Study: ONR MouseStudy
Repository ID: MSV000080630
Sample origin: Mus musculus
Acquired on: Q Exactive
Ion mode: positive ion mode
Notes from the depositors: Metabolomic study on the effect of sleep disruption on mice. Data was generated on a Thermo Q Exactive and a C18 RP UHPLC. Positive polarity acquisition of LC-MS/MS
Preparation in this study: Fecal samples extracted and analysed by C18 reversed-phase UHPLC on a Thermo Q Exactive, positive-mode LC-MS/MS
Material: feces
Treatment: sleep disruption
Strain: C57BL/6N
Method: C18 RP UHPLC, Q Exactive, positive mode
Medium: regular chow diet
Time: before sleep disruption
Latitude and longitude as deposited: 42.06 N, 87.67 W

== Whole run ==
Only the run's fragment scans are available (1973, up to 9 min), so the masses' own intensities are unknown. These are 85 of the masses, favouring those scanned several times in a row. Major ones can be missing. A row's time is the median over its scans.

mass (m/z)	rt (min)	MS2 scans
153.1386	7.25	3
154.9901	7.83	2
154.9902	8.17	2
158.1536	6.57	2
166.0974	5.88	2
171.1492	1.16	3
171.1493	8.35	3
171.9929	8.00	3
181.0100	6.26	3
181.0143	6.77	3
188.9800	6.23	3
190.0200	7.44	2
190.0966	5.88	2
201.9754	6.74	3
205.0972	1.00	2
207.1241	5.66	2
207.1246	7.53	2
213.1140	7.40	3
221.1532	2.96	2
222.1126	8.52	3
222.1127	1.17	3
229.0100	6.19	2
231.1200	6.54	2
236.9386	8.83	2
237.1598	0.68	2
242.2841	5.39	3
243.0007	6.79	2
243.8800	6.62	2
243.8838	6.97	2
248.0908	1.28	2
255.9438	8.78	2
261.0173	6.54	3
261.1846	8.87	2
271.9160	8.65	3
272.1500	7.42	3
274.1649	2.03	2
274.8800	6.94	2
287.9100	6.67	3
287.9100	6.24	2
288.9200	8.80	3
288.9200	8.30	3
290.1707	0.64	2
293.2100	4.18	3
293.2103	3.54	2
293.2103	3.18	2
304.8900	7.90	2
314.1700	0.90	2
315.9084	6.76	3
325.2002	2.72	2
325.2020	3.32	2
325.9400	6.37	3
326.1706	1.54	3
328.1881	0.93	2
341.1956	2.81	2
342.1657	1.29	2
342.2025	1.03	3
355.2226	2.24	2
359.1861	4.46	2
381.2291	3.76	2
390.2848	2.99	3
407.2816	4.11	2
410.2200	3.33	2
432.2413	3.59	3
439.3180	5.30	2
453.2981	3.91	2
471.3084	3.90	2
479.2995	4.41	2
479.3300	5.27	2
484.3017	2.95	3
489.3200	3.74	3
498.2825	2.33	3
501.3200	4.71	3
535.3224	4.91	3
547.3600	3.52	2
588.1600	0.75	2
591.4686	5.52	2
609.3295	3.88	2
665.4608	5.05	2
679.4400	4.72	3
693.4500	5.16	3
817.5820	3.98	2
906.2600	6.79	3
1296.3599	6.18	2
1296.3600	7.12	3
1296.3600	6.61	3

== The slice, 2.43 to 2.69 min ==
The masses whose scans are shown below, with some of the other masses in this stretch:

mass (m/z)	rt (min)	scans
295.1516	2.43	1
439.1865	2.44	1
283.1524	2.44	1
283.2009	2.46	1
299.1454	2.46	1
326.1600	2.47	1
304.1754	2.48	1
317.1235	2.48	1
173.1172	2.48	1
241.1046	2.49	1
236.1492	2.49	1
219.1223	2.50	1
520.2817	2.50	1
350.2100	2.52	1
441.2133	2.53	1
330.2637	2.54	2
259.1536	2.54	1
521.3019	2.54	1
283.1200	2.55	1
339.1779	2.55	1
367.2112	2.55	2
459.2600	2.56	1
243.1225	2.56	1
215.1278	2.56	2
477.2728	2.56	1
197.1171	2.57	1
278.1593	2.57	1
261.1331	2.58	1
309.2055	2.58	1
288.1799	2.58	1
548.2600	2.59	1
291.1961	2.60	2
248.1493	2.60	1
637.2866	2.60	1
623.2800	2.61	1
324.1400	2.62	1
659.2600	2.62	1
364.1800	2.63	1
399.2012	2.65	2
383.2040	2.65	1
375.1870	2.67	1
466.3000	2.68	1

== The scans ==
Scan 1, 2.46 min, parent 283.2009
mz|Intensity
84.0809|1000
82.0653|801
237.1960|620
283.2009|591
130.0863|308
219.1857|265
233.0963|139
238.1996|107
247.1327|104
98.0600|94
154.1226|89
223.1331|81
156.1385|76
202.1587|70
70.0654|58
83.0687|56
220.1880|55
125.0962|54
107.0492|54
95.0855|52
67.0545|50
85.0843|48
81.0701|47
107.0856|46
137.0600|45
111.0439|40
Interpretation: Composition C15H27N2O3+; not identified further.
Assigned peaks:
- 67.0545 C5H7+
- 70.0654 C4H8N+
- 81.0701 C6H9+
- 82.0653 C5H8N+
- 84.0809 C5H10N+ (loss of C10H17NO3)
- 95.0855 C7H11+ (loss of C8H16N2O3)
- 98.0600 C5H8NO+ (loss of C10H19NO2)
- 107.0492 C7H7O+ (loss of C8H20N2O2)
- 107.0856 C8H11+ (loss of C7H16N2O3)
- 111.0439 C6H7O2+ (loss of C9H20N2O)
- 125.0962 C8H13O+ (loss of C7H14N2O2)
- 130.0863 C6H12NO2+ (loss of C9H15NO)
- 137.0600 C8H9O2+ (loss of C7H18N2O)
- 154.1226 C9H16NO+ (loss of C6H11NO2)
- 156.1385 C9H18NO+ (loss of C6H9NO2)
- 202.1587 C14H20N+
- 219.1857 C14H23N2+ (loss of CH2O2 + H2O)
- 223.1331 C13H19O3+ (loss of C2H8N2)
- 237.1960 C14H25N2O+ (loss of CH2O2)
- 283.2009 C15H27N2O3+ (precursor)

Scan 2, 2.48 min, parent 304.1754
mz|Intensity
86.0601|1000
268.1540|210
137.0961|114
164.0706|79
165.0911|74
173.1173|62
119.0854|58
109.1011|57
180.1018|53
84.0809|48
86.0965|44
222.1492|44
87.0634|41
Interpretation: C14H26NO6+; most likely C14H25NO6 as [M+H]+. No structure assigned. Likely class: Carboxylic acids and derivatives.
Assigned peaks:
- 84.0809 C5H10N+
- 86.0601 C4H8NO+
- 86.0965 C5H12N+
- 109.1011 C8H13+ (loss of C6H13NO6)
- 119.0854 C9H11+
- 137.0961 C9H13O+ (loss of C5H13NO5)
- 164.0706 C9H10NO2+
- 165.0911 C10H13O2+
- 173.1173 C9H17O3+ (loss of C5H9NO3)
- 222.1492 C13H20NO2+
- 268.1540 C14H22NO4+ (loss of 2 H2O)

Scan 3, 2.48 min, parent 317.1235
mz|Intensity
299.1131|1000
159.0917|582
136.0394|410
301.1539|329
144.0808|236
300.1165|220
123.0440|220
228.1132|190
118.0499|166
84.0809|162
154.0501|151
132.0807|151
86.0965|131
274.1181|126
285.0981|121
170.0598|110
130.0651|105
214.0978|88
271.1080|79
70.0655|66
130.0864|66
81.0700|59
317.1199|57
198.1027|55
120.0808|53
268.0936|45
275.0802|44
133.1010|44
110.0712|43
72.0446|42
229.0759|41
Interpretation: Neutral losses: H2O to 299.1131, CH4O to 285.0981, HNCO to 274.1181. Formula candidates: C15H17N4O4+ 0.67. The first would be C15H16N4O4 as [M+H]+. Under C15H17N4O4+: assigned product ions: 299.1131 C15H15N4O3+, 285.0981 C14H13N4O3+, 274.1181 C14H16N3O3+, 228.1132 C13H14N3O+, 214.0978 C12H12N3O+, 198.1027 C12H12N3+, 170.0598 C11H8NO+, 159.0917 C10H11N2+, 154.0501 C7H8NO3+, 144.0808 C10H10N+, 136.0394 C7H6NO2+, 132.0807 C9H10N+, 130.0864 C6H12NO2+, 130.0651 C9H8N+, 123.0440 C7H7O2+, 120.0808 C8H10N+, 118.0499 C4H8NO3+, 110.0712 C5H8N3+, 86.0965 C5H12N+, 84.0809 C5H10N+, 81.0700 C6H9+, 72.0446 C3H6NO+, 70.0655 C4H8N+. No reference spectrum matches.

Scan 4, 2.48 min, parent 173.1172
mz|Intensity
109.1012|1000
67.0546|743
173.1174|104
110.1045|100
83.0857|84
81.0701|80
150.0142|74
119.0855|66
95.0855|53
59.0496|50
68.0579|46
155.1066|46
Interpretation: Composition C9H17O3+; not identified further. May be an in-source fragment.
Assigned peaks:
- 59.0496 C3H7O+ (loss of C6H10O2)
- 67.0546 C5H7+ (loss of C4H10O3)
- 81.0701 C6H9+ (loss of C3H8O3)
- 83.0857 C6H11+ (loss of C3H6O3)
- 95.0855 C7H11+ (loss of C2H6O3)
- 109.1012 C8H13+ (loss of CH2O2 + H2O)
- 119.0855 C9H11+ (loss of 3 H2O)
- 155.1066 C9H15O2+ (loss of H2O)
- 173.1174 C9H17O3+ (precursor)

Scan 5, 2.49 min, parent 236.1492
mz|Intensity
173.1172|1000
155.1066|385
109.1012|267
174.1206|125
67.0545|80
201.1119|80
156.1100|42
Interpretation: C10H22NO5+; most likely C10H18O5 as [M+NH4]+. No structure assigned.
Structure candidates for C10H18O5 [M+NH4]+, most likely first:
- 2-Hydroxydecanedioic acid, O=C(O)CCCCCCCC(O)C(=O)O, p=24%
- not listed, p=76%
Assigned peaks:
- 67.0545 C5H7+
- 109.1012 C8H13+
- 155.1066 C9H15O2+
- 173.1172 C9H17O3+ (loss of CH5NO2)
- 201.1119 C10H17O4+ (loss of H2O + NH3)

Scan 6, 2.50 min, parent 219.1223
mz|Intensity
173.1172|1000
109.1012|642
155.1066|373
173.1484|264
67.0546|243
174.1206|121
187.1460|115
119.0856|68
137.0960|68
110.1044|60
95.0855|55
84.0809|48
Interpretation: Elutes with scan 5, and the two masses fit one molecule, C10H18O5, as [M+NH4]+ there and [M+H]+ here. The ion is then C10H19O5+.
Structure candidates for C10H18O5 [M+H]+, most likely first:
- 2-Hydroxydecanedioic acid, O=C(O)CCCCCCCC(O)C(=O)O, p=44%
- not listed, p=56%
Assigned peaks:
- 67.0546 C5H7+ (loss of C5H12O5)
- 95.0855 C7H11+ (loss of C3H8O5)
- 109.1012 C8H13+ (loss of C2H6O5)
- 119.0856 C9H11+
- 137.0960 C9H13O+
- 155.1066 C9H15O2+ (loss of CH2O2 + H2O)
- 173.1172 C9H17O3+ (loss of CH2O2)

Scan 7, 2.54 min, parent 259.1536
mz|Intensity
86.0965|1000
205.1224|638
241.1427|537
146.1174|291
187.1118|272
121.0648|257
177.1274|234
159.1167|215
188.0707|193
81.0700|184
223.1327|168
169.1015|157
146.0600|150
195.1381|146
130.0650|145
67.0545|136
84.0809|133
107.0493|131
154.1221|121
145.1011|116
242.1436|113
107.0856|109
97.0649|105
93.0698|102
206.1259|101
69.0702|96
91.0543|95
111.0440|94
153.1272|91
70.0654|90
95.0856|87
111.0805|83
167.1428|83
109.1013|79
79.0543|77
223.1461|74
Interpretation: Neutral losses: H2O to 241.1427, 2 H2O to 223.1327, 3 H2O to 205.1224, CH2O2 + H2O to 195.1381. Fragments with one fitting formula: 169.1015 C13H13+, 130.0650 C9H8N+, 109.1013 C8H13+, 107.0856 C8H11+, 95.0856 C7H11+, 93.0698 C7H9+, 91.0543 C7H7+, 86.0965 C5H12N+, 84.0809 C5H10N+, 81.0700 C6H9+, 79.0543 C6H7+, 70.0654 C4H8N+, 69.0702 C5H9+, 67.0545 C5H7+. Formula: undetermined. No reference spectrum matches.

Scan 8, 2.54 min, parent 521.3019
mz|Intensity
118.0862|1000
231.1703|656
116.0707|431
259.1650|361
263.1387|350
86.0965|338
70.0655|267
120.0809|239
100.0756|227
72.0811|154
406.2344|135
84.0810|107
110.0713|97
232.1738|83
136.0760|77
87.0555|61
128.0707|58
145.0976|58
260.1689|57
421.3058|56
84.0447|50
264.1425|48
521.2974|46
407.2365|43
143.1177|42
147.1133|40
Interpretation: Fragments with one fitting formula: 136.0760 C8H10NO+, 120.0809 C8H10N+, 118.0862 C5H12NO2+, 116.0707 C5H10NO2+, 87.0555 C3H7N2O+, 86.0965 C5H12N+, 84.0810 C5H10N+, 72.0811 C4H10N+, 70.0655 C4H8N+. Formula candidates: C28H45N2O5S+ 0.08. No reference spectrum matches.

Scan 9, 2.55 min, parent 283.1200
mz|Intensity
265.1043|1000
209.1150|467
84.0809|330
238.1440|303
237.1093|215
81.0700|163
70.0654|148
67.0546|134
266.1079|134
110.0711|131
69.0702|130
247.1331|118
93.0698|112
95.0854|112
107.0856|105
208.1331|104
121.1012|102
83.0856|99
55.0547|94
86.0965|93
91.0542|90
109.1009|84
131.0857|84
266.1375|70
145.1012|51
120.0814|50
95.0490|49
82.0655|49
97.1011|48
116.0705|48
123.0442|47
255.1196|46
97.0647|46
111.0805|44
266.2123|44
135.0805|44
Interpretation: Fragments with one fitting formula: 145.1012 C11H13+, 131.0857 C10H11+, 120.0814 C8H10N+, 109.1009 C8H13+, 107.0856 C8H11+, 95.0854 C7H11+, 93.0698 C7H9+, 91.0542 C7H7+, 86.0965 C5H12N+, 84.0809 C5H10N+, 83.0856 C6H11+, 81.0700 C6H9+, 70.0654 C4H8N+, 69.0702 C5H9+, 67.0546 C5H7+, 55.0547 C4H7+. Formula: undetermined. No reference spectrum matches.

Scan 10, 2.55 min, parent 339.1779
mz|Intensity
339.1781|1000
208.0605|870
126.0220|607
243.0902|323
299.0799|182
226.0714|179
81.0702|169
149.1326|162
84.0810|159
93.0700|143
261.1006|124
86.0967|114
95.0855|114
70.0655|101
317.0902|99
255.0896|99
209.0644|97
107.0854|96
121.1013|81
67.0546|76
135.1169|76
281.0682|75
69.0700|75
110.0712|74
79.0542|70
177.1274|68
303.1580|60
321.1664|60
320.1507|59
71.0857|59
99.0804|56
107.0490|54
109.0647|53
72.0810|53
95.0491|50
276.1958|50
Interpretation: Fragments with one fitting formula: 149.1326 C11H17+, 135.1169 C10H15+, 107.0854 C8H11+, 95.0855 C7H11+, 93.0700 C7H9+, 86.0967 C5H12N+, 84.0810 C5H10N+, 81.0702 C6H9+, 79.0542 C6H7+, 72.0810 C4H10N+, 71.0857 C5H11+, 70.0655 C4H8N+, 69.0700 C5H9+, 67.0546 C5H7+. Formula candidates: C12H28N4O5P+ 0.25. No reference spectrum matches.

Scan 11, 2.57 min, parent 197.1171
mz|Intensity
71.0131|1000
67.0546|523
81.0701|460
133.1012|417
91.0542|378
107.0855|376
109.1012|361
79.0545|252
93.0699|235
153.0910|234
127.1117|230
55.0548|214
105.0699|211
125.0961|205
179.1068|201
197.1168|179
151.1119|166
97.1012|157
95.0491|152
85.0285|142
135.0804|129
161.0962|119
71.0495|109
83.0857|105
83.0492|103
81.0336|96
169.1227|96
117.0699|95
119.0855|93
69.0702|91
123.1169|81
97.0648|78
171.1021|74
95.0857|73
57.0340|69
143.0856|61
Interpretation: Composition C11H17O3+; not identified further.
Assigned peaks:
- 55.0548 C4H7+ (loss of C7H10O3)
- 57.0340 C3H5O+ (loss of C8H12O2)
- 67.0546 C5H7+ (loss of C6H10O3)
- 69.0702 C5H9+ (loss of C6H8O3)
- 71.0131 C3H3O2+ (loss of C8H14O)
- 71.0495 C4H7O+ (loss of C7H10O2)
- 79.0545 C6H7+ (loss of C5H10O3)
- 81.0336 C5H5O+ (loss of C6H12O2)
- 81.0701 C6H9+ (loss of C5H8O3)
- 83.0492 C5H7O+ (loss of C6H10O2)
- 83.0857 C6H11+ (loss of C5H6O3)
- 85.0285 C4H5O2+ (loss of C7H12O)
- 91.0542 C7H7+ (loss of C4H10O3)
- 93.0699 C7H9+ (loss of C4H8O3)
- 95.0491 C6H7O+ (loss of C5H10O2)
- 95.0857 C7H11+ (loss of C4H6O3)
- 97.0648 C6H9O+ (loss of C5H8O2)
- 97.1012 C7H13+ (loss of C4H4O3)
- 105.0699 C8H9+ (loss of C3H8O3)
- 107.0855 C8H11+ (loss of C3H6O3)
- 109.1012 C8H13+ (loss of C3H4O3)
- 117.0699 C9H9+
- 119.0855 C9H11+ (loss of C2H6O3)
- 123.1169 C9H15+ (loss of C2H2O3)
- 125.0961 C8H13O+ (loss of C3H4O2)
- 127.1117 C8H15O+ (loss of C3H2O2)
- 135.0804 C9H11O+ (loss of C2H6O2)
- 143.0856 C11H11+ (loss of 3 H2O)
- 151.1119 C10H15O+ (loss of CH2O2)
- 153.0910 C9H13O2+ (loss of C2H4O)
- 161.0962 C11H13O+ (loss of 2 H2O)
- 169.1227 C10H17O2+ (loss of CO)
- 171.1021 C9H15O3+ (loss of C2H2)
- 179.1068 C11H15O2+ (loss of H2O)
- 197.1168 C11H17O3+ (precursor)

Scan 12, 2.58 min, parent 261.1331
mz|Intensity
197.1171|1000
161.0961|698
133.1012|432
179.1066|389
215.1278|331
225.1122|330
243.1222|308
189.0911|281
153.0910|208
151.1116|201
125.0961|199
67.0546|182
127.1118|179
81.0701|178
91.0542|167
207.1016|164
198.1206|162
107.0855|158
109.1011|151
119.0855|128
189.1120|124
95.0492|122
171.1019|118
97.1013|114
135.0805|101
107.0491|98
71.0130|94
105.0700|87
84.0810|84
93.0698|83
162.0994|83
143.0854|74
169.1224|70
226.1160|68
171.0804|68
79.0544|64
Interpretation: C12H21O6+; most likely C12H20O6 as [M+H]+. No structure assigned.
Structure candidates for C12H20O6 [M+H]+, most likely first:
- O=C(O)CCCCCCCC(=O)CC(O)C(=O)O (in silico), p=7%
- 8-[(2S,4S)-2,4-dihydroxy-3-oxooxolan-2-yl]octanoic acid, O=C(O)CCCCCCCC1(O)OCC(O)C1=O, p=4%
- not listed, p=89%
Assigned peaks:
- 67.0546 C5H7+ (loss of C7H14O6)
- 71.0130 C3H3O2+ (loss of C9H18O4)
- 79.0544 C6H7+ (loss of C6H14O6)
- 81.0701 C6H9+ (loss of C6H12O6)
- 91.0542 C7H7+
- 93.0698 C7H9+ (loss of C5H12O6)
- 95.0492 C6H7O+ (loss of C6H14O5)
- 97.1013 C7H13+ (loss of C5H8O6)
- 105.0700 C8H9+
- 107.0491 C7H7O+
- 107.0855 C8H11+ (loss of C4H10O6)
- 109.1011 C8H13+ (loss of C4H8O6)
- 119.0855 C9H11+
- 125.0961 C8H13O+ (loss of C4H8O5)
- 127.1118 C8H15O+ (loss of C4H6O5)
- 135.0805 C9H11O+
- 143.0854 C11H11+
- 151.1116 C10H15O+ (loss of C2H6O5)
- 153.0910 C9H13O2+ (loss of C3H8O4)
- 161.0961 C11H13O+
- 169.1224 C10H17O2+ (loss of C2H4O4)
- 171.0804 C12H11O+
- 171.1019 C9H15O3+ (loss of C3H6O3)
- 179.1066 C11H15O2+
- 189.0911 C12H13O2+
- 189.1120 C9H17O4+ (loss of C3H4O2)
- 197.1171 C11H17O3+ (loss of CH2O2 + H2O)
- 207.1016 C12H15O3+ (loss of 3 H2O)
- 215.1278 C11H19O4+ (loss of CH2O2)
- 225.1122 C12H17O4+ (loss of 2 H2O)
- 243.1222 C12H19O5+ (loss of H2O)

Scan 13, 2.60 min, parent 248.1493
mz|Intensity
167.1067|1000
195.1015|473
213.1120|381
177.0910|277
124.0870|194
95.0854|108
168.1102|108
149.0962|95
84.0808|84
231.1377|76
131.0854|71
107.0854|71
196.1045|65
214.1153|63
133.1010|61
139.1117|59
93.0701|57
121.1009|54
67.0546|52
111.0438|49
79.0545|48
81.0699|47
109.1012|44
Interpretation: Composition C11H22NO5+; not identified further.
Assigned peaks:
- 67.0546 C5H7+ (loss of C6H15NO5)
- 79.0545 C6H7+
- 81.0699 C6H9+ (loss of C5H13NO5)
- 93.0701 C7H9+
- 95.0854 C7H11+ (loss of C4H11NO5)
- 107.0854 C8H11+
- 109.1012 C8H13+ (loss of C3H9NO5)
- 111.0438 C6H7O2+
- 131.0854 C10H11+
- 139.1117 C9H15O+ (loss of C2H7NO4)
- 149.0962 C10H13O+
- 167.1067 C10H15O2+
- 177.0910 C11H13O2+
- 195.1015 C11H15O3+ (loss of 2 H2O + NH3)
- 213.1120 C11H17O4+ (loss of H2O + NH3)

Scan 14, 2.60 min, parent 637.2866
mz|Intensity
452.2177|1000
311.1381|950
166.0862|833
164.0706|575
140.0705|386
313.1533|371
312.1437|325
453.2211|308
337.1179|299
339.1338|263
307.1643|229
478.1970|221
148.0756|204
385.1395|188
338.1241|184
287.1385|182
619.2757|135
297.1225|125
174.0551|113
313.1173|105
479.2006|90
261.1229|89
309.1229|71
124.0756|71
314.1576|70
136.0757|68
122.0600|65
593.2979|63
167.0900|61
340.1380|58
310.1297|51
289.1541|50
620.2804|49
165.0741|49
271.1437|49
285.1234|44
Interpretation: C33H41N4O9+; most likely C33H40N4O9 as [M+H]+. No structure assigned.
Structure candidates for C33H40N4O9 [M+H]+, most likely first:
- CC1=C(CCC(=O)O)C(=Cc2[nH]c(CC3NC(=O)C(C(O)CO)=C3C)c(C)c2CCC(=O)O)N=C1C=C1NC(=O)C(C)=C1CCO (in silico), p=6%
- Cc1c(C=O)[nH]c(Cc2[nH]c3c(c2C)C(=O)C(C(=O)O)C3c2[nH]c(CC3NC(=O)C(CO)C3C)c(C)c2CCC(=O)O)c1CCO (in silico), p=4%
- not listed, p=90%
Assigned peaks:
- 122.0600 C7H8NO+
- 124.0756 C7H10NO+
- 136.0757 C8H10NO+
- 140.0705 C7H10NO2+
- 148.0756 C9H10NO+
- 164.0706 C9H10NO2+
- 166.0862 C9H12NO2+
- 174.0551 C10H8NO2+
- 261.1229 C14H17N2O3+
- 271.1437 C16H19N2O2+
- 285.1234 C16H17N2O3+
- 287.1385 C16H19N2O3+
- 289.1541 C16H21N2O3+
- 297.1225 C17H17N2O3+
- 307.1643 C16H23N2O4+
- 309.1229 C18H17N2O3+
- 310.1297 C15H20NO6+
- 311.1381 C18H19N2O3+
- 313.1173 C17H17N2O4+
- 313.1533 C18H21N2O3+
- 337.1179 C19H17N2O4+
- 338.1241 C16H20NO7+
- 339.1338 C19H19N2O4+
- 385.1395 C20H21N2O6+
- 452.2177 C25H30N3O5+ (loss of C8H11NO4)
- 478.1970 C26H28N3O6+ (loss of C7H13NO3)
- 593.2979 C32H41N4O7+ (loss of CO2)
- 619.2757 C33H39N4O8+ (loss of H2O)

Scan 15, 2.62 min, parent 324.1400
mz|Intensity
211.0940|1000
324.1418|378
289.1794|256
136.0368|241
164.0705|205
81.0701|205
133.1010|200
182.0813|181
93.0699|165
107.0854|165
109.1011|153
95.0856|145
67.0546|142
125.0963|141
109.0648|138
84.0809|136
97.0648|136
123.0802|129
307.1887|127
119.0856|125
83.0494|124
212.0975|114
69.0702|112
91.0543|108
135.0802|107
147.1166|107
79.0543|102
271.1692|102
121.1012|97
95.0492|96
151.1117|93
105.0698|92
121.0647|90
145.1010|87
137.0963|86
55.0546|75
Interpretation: Fragments with one fitting formula: 147.1166 C11H15+, 145.1010 C11H13+, 119.0856 C9H11+, 109.1011 C8H13+, 107.0854 C8H11+, 105.0698 C8H9+, 95.0856 C7H11+, 93.0699 C7H9+, 91.0543 C7H7+, 84.0809 C5H10N+, 81.0701 C6H9+, 79.0543 C6H7+, 69.0702 C5H9+, 67.0546 C5H7+, 55.0546 C4H7+. Formula: undetermined. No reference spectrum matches.

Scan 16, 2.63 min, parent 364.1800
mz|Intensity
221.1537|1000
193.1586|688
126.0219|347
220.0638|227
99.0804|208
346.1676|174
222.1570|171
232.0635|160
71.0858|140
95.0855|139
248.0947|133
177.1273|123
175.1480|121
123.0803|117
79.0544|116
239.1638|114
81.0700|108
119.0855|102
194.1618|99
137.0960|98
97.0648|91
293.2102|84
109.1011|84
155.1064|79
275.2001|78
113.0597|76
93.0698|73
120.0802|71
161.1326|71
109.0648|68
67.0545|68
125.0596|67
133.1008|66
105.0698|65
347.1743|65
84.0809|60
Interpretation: C16H30NO6S+; most likely C16H29NO6S as [M+H]+. No structure assigned. Likely class: Fatty Acyls.
Structure candidates for C16H29NO6S [M+H]+, most likely first:
- CCCCCC(=O)CCC(=O)CCCCC(=O)NCCS(=O)(=O)O (in silico), p=15%
- CCCCCC(=O)CCCC(=O)CCCC(=O)NCCS(=O)(=O)O (in silico), p=3%
- not listed, p=82%
Assigned peaks:
- 67.0545 C5H7+
- 71.0858 C5H11+
- 79.0544 C6H7+
- 81.0700 C6H9+
- 84.0809 C5H10N+
- 93.0698 C7H9+
- 95.0855 C7H11+
- 97.0648 C6H9O+
- 99.0804 C6H11O+
- 105.0698 C8H9+
- 109.0648 C7H9O+
- 109.1011 C8H13+
- 113.0597 C6H9O2+
- 119.0855 C9H11+
- 120.0802 C8H10N+
- 123.0803 C8H11O+
- 125.0596 C7H9O2+
- 126.0219 C2H8NO3S+
- 137.0960 C9H13O+
- 155.1064 C9H15O2+
- 161.1326 C12H17+
- 175.1480 C13H19+
- 177.1273 C12H17O+
- 193.1586 C13H21O+ (loss of C3H9NO5S)
- 220.0638 C8H14NO4S+ (loss of C8H16O2)
- 221.1537 C14H21O2+
- 232.0635 C9H14NO4S+ (loss of C7H16O2)
- 239.1638 C14H23O3+ (loss of C2H7NO3S)
- 248.0947 C10H18NO4S+ (loss of C6H12O2)
- 346.1676 C16H28NO5S+ (loss of H2O)

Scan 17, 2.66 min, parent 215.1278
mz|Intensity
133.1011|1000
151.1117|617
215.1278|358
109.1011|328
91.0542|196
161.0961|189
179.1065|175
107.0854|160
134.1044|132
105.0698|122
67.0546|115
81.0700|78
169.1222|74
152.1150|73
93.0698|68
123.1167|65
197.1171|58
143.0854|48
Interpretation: Level 3: C11H18O4 | [M+H]+ | 2-Undecenedioic acid or isomer | O=C(O)C=CCCCCCCCC(=O)O.
Assigned peaks:
- 81.0700 C6H9+ (loss of C5H10O4)
- 91.0542 C7H7+
- 93.0698 C7H9+ (loss of C4H10O4)
- 105.0698 C8H9+
- 107.0854 C8H11+ (loss of C3H8O4)
- 109.1011 C8H13+ (loss of C3H6O4)
- 123.1167 C9H15+ (loss of C2H4O4)
- 151.1117 C10H15O+ (loss of CH2O2 + H2O)
- 215.1278 C11H19O4+ (precursor)

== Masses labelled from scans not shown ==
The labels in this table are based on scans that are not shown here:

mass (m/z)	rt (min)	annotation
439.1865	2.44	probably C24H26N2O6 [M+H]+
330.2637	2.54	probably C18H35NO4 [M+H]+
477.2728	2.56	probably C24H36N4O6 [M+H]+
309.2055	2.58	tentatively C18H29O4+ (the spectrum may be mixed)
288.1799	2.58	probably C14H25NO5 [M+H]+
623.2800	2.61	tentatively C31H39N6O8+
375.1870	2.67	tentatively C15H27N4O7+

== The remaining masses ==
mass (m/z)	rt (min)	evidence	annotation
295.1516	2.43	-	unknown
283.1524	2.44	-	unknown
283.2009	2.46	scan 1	C15H27N2O3+
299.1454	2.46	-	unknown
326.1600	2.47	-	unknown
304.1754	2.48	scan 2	probably C14H25NO6 [M+H]+
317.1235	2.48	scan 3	unknown
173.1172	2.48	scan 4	C9H17O3+
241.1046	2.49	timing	probably [M+Na]+ of the molecule that gives 219.1223 (C10H18O5)
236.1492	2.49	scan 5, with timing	probably [M+NH4]+ of the molecule that gives 219.1223 (C10H18O5)
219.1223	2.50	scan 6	probably C10H18O5 [M+H]+
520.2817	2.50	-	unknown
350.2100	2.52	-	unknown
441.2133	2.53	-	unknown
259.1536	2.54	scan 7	unknown
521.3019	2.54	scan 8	unknown
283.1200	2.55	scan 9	unknown
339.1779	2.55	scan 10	unknown
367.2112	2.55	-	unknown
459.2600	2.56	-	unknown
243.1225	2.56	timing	probably [M+H-H2O]+ of the molecule that gives 261.1331 (C12H20O6)
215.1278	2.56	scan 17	tentatively 2-Undecenedioic acid or an isomer, C11H18O4 [M+H]+
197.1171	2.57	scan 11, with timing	probably [M+H-H2O]+ of the molecule that gives 215.1278 (tentatively 2-Undecenedioic acid or an isomer)
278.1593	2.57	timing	probably [M+NH4]+ of the molecule that gives 261.1331 (C12H20O6)
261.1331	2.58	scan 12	probably C12H20O6 [M+H]+
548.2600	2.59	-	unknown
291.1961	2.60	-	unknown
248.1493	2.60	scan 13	C11H22NO5+
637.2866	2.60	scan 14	probably C33H40N4O9 [M+H]+
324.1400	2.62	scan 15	unknown
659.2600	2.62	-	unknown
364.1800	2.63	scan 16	probably C16H29NO6S [M+H]+
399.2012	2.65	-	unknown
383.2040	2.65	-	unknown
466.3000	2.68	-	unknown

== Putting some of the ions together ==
- At 2.50 min, 3 masses probably come from one molecule, C10H18O5: 219.1223 [M+H]+, 241.1046 [M+Na]+ and 236.1492 [M+NH4]+.
- At 2.56 min, 2 masses probably come from one molecule, tentatively 2-Undecenedioic acid or an isomer (C11H18O4): 215.1278 [M+H]+ and 197.1171 [M+H-H2O]+.
- At 2.58 min, 3 masses probably come from one molecule, C12H20O6: 261.1331 [M+H]+, 278.1593 [M+NH4]+ and 243.1225 [M+H-H2O]+.